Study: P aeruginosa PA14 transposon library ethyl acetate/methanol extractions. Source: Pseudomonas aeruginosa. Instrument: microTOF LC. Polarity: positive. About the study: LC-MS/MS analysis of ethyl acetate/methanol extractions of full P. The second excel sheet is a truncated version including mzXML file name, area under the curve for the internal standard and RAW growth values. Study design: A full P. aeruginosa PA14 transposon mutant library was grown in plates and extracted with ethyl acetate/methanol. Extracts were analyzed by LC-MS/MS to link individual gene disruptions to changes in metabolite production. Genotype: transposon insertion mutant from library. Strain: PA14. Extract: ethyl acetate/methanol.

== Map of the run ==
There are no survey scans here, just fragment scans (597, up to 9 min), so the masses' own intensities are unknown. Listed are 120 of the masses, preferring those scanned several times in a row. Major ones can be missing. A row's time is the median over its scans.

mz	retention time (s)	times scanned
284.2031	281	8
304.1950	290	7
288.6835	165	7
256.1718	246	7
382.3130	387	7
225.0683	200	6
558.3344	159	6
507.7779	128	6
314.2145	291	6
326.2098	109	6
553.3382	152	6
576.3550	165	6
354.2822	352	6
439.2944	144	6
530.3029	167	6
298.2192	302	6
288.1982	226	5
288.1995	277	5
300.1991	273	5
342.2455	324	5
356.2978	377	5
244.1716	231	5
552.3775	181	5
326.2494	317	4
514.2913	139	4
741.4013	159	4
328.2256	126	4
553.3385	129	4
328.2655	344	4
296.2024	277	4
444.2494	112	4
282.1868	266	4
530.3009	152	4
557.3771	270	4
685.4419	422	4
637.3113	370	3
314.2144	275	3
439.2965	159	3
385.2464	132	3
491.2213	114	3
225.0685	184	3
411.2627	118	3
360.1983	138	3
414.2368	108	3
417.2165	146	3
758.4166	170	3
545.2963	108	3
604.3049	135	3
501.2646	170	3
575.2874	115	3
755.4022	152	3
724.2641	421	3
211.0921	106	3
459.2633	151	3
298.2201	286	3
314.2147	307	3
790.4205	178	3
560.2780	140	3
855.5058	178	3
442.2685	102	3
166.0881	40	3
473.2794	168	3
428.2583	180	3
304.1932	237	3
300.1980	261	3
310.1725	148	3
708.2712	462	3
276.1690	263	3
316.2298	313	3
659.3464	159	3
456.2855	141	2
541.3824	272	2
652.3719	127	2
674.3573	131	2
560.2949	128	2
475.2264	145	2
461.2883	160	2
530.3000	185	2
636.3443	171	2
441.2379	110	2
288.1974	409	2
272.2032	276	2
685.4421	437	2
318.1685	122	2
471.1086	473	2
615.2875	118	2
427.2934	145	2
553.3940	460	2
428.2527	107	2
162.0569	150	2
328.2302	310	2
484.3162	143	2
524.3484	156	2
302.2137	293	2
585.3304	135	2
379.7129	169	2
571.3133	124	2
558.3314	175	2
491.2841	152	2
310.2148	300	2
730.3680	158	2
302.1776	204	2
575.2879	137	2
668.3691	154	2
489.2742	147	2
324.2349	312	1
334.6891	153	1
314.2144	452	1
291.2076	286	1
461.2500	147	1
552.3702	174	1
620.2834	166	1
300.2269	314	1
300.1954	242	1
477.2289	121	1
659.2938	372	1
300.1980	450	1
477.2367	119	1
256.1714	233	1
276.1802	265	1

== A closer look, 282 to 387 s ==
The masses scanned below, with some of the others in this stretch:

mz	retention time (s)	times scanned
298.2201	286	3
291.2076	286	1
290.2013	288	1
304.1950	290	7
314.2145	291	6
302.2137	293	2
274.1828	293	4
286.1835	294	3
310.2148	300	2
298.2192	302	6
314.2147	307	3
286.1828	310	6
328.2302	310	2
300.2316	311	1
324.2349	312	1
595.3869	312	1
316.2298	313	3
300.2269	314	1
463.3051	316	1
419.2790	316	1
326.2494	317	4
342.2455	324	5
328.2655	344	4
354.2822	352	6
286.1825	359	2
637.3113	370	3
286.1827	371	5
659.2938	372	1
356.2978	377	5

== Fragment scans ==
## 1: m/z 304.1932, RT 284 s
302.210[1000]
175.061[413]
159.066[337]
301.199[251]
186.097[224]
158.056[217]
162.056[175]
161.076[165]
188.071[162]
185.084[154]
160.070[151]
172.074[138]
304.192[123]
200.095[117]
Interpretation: The ion is C18H26NO3+. A better scan would help confirm this. Some main peaks are unassigned, so the spectrum may be mixed.

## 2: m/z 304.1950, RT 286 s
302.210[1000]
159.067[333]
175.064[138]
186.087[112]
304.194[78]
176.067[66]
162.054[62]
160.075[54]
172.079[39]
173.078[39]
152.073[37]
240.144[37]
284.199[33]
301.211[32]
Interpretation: Ion formula probably C18H26NO3+. A better scan would help confirm this. Some main peaks are unassigned, so the spectrum may be mixed.

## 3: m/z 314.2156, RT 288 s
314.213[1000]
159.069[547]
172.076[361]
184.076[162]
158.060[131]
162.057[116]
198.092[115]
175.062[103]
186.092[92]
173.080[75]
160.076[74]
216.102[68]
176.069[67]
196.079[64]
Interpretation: C20H28NO2+; most likely C20H27NO2 as [M+H]+. No structure assigned. (p = 0.75).
Assigned peaks: m/z 158.060 C10H8NO+ | m/z 160.076 C10H10NO+ | m/z 162.057 C9H8NO2+ | m/z 172.076 C11H10NO+ | m/z 176.069 C10H10NO2+ | m/z 184.076 C12H10NO+ | m/z 186.092 C12H12NO+ | m/z 198.092 C13H12NO+ | m/z 216.102 C13H14NO2+ | m/z 314.213 C20H28NO2+ (precursor)

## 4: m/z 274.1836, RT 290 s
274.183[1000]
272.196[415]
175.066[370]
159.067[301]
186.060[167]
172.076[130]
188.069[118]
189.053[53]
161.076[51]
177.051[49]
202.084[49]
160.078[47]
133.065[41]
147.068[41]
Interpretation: Ion formula probably C17H24NO2+. A better scan would help confirm this.

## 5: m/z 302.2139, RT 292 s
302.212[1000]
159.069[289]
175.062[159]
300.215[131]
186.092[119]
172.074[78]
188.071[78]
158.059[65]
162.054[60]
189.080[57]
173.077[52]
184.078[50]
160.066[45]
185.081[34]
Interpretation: Ion formula probably C19H28NO2+. (p = 0.63).
Assigned peaks: m/z 158.059 C10H8NO+ | m/z 162.054 C9H8NO2+ | m/z 172.074 C11H10NO+ | m/z 186.092 C12H12NO+ | m/z 188.071 C11H10NO2+ | m/z 302.212 C19H28NO2+ (precursor)

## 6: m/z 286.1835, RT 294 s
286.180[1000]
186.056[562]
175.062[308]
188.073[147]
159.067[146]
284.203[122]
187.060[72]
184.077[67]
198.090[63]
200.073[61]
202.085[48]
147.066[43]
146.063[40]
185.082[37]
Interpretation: Likely calcium adduct ion: CaC15H29NNa+. (p = 0.79)

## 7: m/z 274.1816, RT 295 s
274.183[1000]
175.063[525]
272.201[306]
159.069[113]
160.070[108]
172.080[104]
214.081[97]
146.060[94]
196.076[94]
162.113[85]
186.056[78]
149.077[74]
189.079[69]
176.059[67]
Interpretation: Ion formula probably C17H24NO2+. A better scan would help confirm this.

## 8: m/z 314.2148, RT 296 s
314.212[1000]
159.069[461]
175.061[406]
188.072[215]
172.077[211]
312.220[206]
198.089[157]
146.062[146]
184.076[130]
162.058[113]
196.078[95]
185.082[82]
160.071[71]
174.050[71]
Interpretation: Ion formula probably C20H28NO2+. (p = 0.74).
Assigned peaks: m/z 172.077 C11H10NO+ | m/z 184.076 C12H10NO+ | m/z 188.072 C11H10NO2+ | m/z 314.212 C20H28NO2+ (precursor)
Possible structures for C20H27NO2 [M+H]+ (probability): 1-hydroxy-2-[(Z)-undec-4-enyl]quinolin-4-one, CCCCCCC=CCCCc1cc(=O)c2ccccc2n1O 7% | 1-methoxy-3-methyl-2-[(E)-non-2-enyl]quinolin-4-one, CCCCCCC=CCc1c(C)c(=O)c2ccccc2n1OC 5% | something else 88%

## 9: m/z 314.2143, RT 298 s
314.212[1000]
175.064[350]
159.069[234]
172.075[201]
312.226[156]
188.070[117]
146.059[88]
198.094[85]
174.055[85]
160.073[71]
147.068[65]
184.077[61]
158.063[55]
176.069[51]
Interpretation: Ion formula probably C20H28NO2+. (p = 0.74).
Assigned peaks: m/z 146.059 C9H8NO+ | m/z 172.075 C11H10NO+ | m/z 174.055 C10H8NO2+ | m/z 184.077 C12H10NO+ | m/z 188.070 C11H10NO2+ | m/z 198.094 C13H12NO+ | m/z 314.212 C20H28NO2+ (precursor)
Possible structures for C20H27NO2 [M+H]+ (probability): 1-hydroxy-2-[(Z)-undec-4-enyl]quinolin-4-one, CCCCCCC=CCCCc1cc(=O)c2ccccc2n1O 7% | 1-methoxy-3-methyl-2-[(E)-non-2-enyl]quinolin-4-one, CCCCCCC=CCc1c(C)c(=O)c2ccccc2n1OC 5% | something else 88%

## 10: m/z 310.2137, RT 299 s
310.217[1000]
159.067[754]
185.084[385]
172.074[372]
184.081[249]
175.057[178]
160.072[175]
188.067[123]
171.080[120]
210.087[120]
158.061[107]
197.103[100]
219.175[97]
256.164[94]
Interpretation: C21H28NO+; most likely C21H27NO as [M+H]+. No structure assigned. (p = 0.76). Class: Quinolines and derivatives.
Assigned peaks: m/z 158.061 C10H8NO+ | m/z 171.080 C12H11O+ | m/z 172.074 C11H10NO+ | m/z 219.175 C15H23O+ | m/z 310.217 C21H28NO+ (precursor)

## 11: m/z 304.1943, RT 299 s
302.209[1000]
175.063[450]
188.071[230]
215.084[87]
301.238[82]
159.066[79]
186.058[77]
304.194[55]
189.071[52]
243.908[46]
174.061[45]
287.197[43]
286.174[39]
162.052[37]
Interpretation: Ion formula probably C18H26NO3+. A better scan would help confirm this. Some main peaks are unassigned, so the spectrum may be mixed.

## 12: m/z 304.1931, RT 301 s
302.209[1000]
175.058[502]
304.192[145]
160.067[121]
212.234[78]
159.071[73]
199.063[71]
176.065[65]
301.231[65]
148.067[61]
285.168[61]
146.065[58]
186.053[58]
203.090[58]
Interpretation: Ion formula probably C18H26NO3+. A better scan would help confirm this. Some main peaks are unassigned, so the spectrum may be mixed.

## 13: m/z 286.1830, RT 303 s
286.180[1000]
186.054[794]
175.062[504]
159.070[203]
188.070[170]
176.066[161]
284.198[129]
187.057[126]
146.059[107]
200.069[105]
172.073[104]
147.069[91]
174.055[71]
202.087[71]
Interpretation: Likely calcium adduct ion: CaC15H29NNa+. (p = 0.79)

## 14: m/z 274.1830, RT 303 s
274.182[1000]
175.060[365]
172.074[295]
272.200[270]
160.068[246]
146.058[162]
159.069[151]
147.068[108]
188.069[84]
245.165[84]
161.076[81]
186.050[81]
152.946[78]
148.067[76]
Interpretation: Ion formula probably C17H24NO2+. A better scan would help confirm this.

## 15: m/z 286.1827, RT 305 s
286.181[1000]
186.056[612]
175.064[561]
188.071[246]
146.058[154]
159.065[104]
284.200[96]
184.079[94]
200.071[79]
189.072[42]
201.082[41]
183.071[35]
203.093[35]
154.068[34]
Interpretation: Likely calcium adduct ion: CaC15H29NNa+. (p = 0.79)

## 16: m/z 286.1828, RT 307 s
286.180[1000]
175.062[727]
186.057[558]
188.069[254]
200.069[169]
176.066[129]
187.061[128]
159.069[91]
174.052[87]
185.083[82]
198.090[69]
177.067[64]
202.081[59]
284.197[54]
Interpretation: Likely calcium adduct ion: CaC15H29NNa+. (p = 0.79)

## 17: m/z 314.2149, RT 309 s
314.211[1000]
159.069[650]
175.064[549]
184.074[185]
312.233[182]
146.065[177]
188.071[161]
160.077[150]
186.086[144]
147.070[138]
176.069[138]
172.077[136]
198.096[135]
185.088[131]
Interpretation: C20H28NO2+; most likely C20H27NO2 as [M+H]+. No structure assigned. (p = 0.71).
Assigned peaks: m/z 160.077 C10H10NO+ | m/z 172.077 C11H10NO+ | m/z 188.071 C11H10NO2+ | m/z 314.211 C20H28NO2+ (precursor)

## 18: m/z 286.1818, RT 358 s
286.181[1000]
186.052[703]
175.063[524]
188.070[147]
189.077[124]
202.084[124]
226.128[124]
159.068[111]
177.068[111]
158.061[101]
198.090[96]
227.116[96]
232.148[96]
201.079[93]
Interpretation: Ion formula probably C18H24NO2+. (p = 0.81).
Assigned peaks: m/z 158.061 C10H8NO+ | m/z 188.070 C11H10NO2+ | m/z 198.090 C13H12NO+ | m/z 286.181 C18H24NO2+ (precursor)
Possible structures for C18H23NO2 [M+H]+ (probability): 1-hydroxy-2-(non-1-en-1-yl)quinolin-4-one, CCCCCCCC=Cc1cc(=O)c2ccccc2n1O 14% | CCCCCC=CCc1c(C)c(O)c2ccccc2[n+]1[O-] 6% | something else 80%

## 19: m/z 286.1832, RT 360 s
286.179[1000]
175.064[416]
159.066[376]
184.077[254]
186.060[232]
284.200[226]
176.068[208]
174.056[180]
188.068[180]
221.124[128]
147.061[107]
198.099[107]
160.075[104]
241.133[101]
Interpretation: Ion formula probably C18H24NO2+. A better scan would help confirm this.

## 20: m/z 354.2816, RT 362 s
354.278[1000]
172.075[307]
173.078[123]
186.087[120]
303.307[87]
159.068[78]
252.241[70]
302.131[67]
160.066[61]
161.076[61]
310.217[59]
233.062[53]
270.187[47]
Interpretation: Ion formula probably C24H36NO+. A better scan would help confirm this.

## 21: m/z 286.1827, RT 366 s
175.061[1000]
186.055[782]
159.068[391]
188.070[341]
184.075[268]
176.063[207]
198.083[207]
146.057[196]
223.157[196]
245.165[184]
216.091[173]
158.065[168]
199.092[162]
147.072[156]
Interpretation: Ion formula probably C18H24NO2+. (p = 0.63).
Assigned peaks: m/z 184.075 C12H10NO+ | m/z 186.055 C11H8NO2+ | m/z 188.070 C11H10NO2+

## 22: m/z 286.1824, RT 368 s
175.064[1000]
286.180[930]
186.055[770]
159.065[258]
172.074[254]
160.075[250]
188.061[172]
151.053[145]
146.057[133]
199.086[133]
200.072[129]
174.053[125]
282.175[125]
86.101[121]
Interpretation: C18H24NO2+; most likely C18H23NO2 as [M+H]+. No structure assigned. (p = 0.79).
Assigned peaks: m/z 151.053 C12H7+ | m/z 160.075 C10H10NO+ | m/z 172.074 C11H10NO+ | m/z 186.055 C11H8NO2+ | m/z 200.072 C12H10NO2+ | m/z 286.180 C18H24NO2+ (precursor)

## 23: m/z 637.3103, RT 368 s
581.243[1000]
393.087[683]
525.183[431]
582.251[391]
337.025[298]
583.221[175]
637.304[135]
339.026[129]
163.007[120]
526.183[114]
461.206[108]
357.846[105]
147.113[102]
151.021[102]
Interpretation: [M+Na]+ of C23H46N6O13; probably Neomycin, NCC1OC(OC2C(CO)OC(OC3C(O)C(N)CC(N)C3OC3OC(CN)C(O)C(O)C3N)C2O)C(N)C(O)C1O or a near isomer. A better scan would help confirm this. (p = 0.71).
Assigned peaks: m/z 581.243 C19H38N6NaO13+ | m/z 637.304 C23H46N6NaO13+ (precursor)
Possible structures for C23H46N6O13 [M+Na]+ (probability): Neomycin, NCC1OC(OC2C(CO)OC(OC3C(O)C(N)CC(N)C3OC3OC(CN)C(O)C(O)C3N)C2O)C(N)C(O)C1O 42% | something else 58%

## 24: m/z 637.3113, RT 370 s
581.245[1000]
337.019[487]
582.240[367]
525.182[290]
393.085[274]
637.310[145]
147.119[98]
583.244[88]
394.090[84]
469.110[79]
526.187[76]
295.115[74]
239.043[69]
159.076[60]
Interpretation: Ion formula probably C33H51O8P2+. (p = 0.58).
Assigned peaks: m/z 239.043 C4H17O7P2+ | m/z 393.085 C15H23O8P2+ | m/z 525.182 C25H35O8P2+ | m/z 581.245 C29H43O8P2+ | m/z 637.310 C33H51O8P2+ (precursor)
Possible structures for C33H50O8P2 [M+H]+ (probability): CC(C)(C)c1ccc(OP2(=O)OCC3(CO2)COP(=O)(Oc2ccc(C(C)(C)C)cc2C(C)(C)C)OC3)c(C(C)(C)C)c1 47% | something else 53%

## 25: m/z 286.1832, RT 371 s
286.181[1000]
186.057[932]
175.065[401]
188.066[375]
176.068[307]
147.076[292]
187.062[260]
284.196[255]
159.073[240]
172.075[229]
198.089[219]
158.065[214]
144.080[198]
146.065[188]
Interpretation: Ion formula probably C18H24NO2+. A better scan would help confirm this. Some main peaks are unassigned, so the spectrum may be mixed.

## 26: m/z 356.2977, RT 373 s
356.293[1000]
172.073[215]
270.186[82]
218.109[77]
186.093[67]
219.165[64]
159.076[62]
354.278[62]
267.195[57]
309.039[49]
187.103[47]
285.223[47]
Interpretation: Ion formula probably C24H38NO+. A better scan would help confirm this.

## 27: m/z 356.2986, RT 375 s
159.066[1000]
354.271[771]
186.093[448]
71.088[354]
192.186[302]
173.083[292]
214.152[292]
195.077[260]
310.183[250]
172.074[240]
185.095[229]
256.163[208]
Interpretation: Ion formula probably C24H38NO+. A better scan would help confirm this.

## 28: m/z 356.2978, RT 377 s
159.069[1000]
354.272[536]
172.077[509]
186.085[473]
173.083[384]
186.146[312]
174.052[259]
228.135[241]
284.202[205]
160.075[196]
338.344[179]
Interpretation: Ion formula probably C24H38NO+. A better scan would help confirm this.

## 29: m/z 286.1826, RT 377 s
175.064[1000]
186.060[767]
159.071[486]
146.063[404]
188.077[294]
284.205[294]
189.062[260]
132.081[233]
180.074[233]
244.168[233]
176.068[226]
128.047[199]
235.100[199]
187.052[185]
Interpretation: Ion formula probably C18H24NO2+. A better scan would help confirm this. Some main peaks are unassigned, so the spectrum may be mixed.

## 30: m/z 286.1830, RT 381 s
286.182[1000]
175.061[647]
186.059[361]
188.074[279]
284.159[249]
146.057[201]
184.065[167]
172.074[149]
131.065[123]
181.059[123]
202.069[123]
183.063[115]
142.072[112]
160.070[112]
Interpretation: Ion formula probably C18H24NO2+. A better scan would help confirm this. Some main peaks are unassigned, so the spectrum may be mixed.

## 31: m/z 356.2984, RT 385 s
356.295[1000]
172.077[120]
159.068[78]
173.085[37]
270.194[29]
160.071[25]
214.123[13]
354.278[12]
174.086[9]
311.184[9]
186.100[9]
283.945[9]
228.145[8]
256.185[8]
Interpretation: Ion formula probably C24H38NO+. A better scan would help confirm this. (p = 0.73).
Assigned peaks: m/z 172.077 C11H10NO+ | m/z 214.123 C14H16NO+ | m/z 356.295 C24H38NO+ (precursor)
Possible structures for C24H37NO [M+H]+ (probability): 3-pentadecyl-2H-isoquinolin-1-one, CCCCCCCCCCCCCCCc1cc2ccccc2c(=O)[nH]1 17% | 3-pentadecyl-1H-quinolin-2-one, CCCCCCCCCCCCCCCc1cc2ccccc2[nH]c1=O 3% | something else 80%

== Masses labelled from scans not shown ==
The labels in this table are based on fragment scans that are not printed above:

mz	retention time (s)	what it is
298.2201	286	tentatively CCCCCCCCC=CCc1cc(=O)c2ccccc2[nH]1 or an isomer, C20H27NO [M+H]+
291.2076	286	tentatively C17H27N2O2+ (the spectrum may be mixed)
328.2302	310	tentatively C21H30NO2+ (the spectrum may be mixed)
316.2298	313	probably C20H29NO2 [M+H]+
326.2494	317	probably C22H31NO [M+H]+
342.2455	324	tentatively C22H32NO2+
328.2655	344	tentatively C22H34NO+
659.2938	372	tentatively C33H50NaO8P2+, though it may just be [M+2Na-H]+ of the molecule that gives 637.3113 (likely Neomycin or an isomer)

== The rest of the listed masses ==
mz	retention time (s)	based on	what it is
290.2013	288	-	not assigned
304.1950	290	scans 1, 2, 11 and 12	probably C18H26NO3+ (the spectrum may be mixed)
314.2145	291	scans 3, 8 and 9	probably C20H27NO2 [M+H]+
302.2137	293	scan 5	tentatively C19H28NO2+
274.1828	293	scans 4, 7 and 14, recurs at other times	tentatively C17H24NO2+ (perhaps background, or a peak's tail)
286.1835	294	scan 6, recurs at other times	probably a calcium adduct ion (perhaps background, or a peak's tail)
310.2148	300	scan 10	probably C21H27NO [M+H]+
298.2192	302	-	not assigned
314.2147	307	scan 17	probably C20H27NO2 [M+H]+
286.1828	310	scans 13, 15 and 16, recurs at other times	probably a calcium adduct ion (perhaps background, or a peak's tail)
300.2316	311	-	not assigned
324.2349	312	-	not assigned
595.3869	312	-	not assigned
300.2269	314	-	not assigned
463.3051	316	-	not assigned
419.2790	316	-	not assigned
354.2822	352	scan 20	tentatively C24H36NO+
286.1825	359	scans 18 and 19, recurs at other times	tentatively C18H24NO2+ (perhaps background, or a peak's tail)
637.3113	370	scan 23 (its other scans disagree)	likely Neomycin or an isomer, C23H46N6O13 [M+Na]+
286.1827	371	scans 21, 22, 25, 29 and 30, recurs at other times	probably C18H23NO2 [M+H]+ (perhaps background, or a peak's tail)
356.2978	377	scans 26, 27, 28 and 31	tentatively C24H38NO+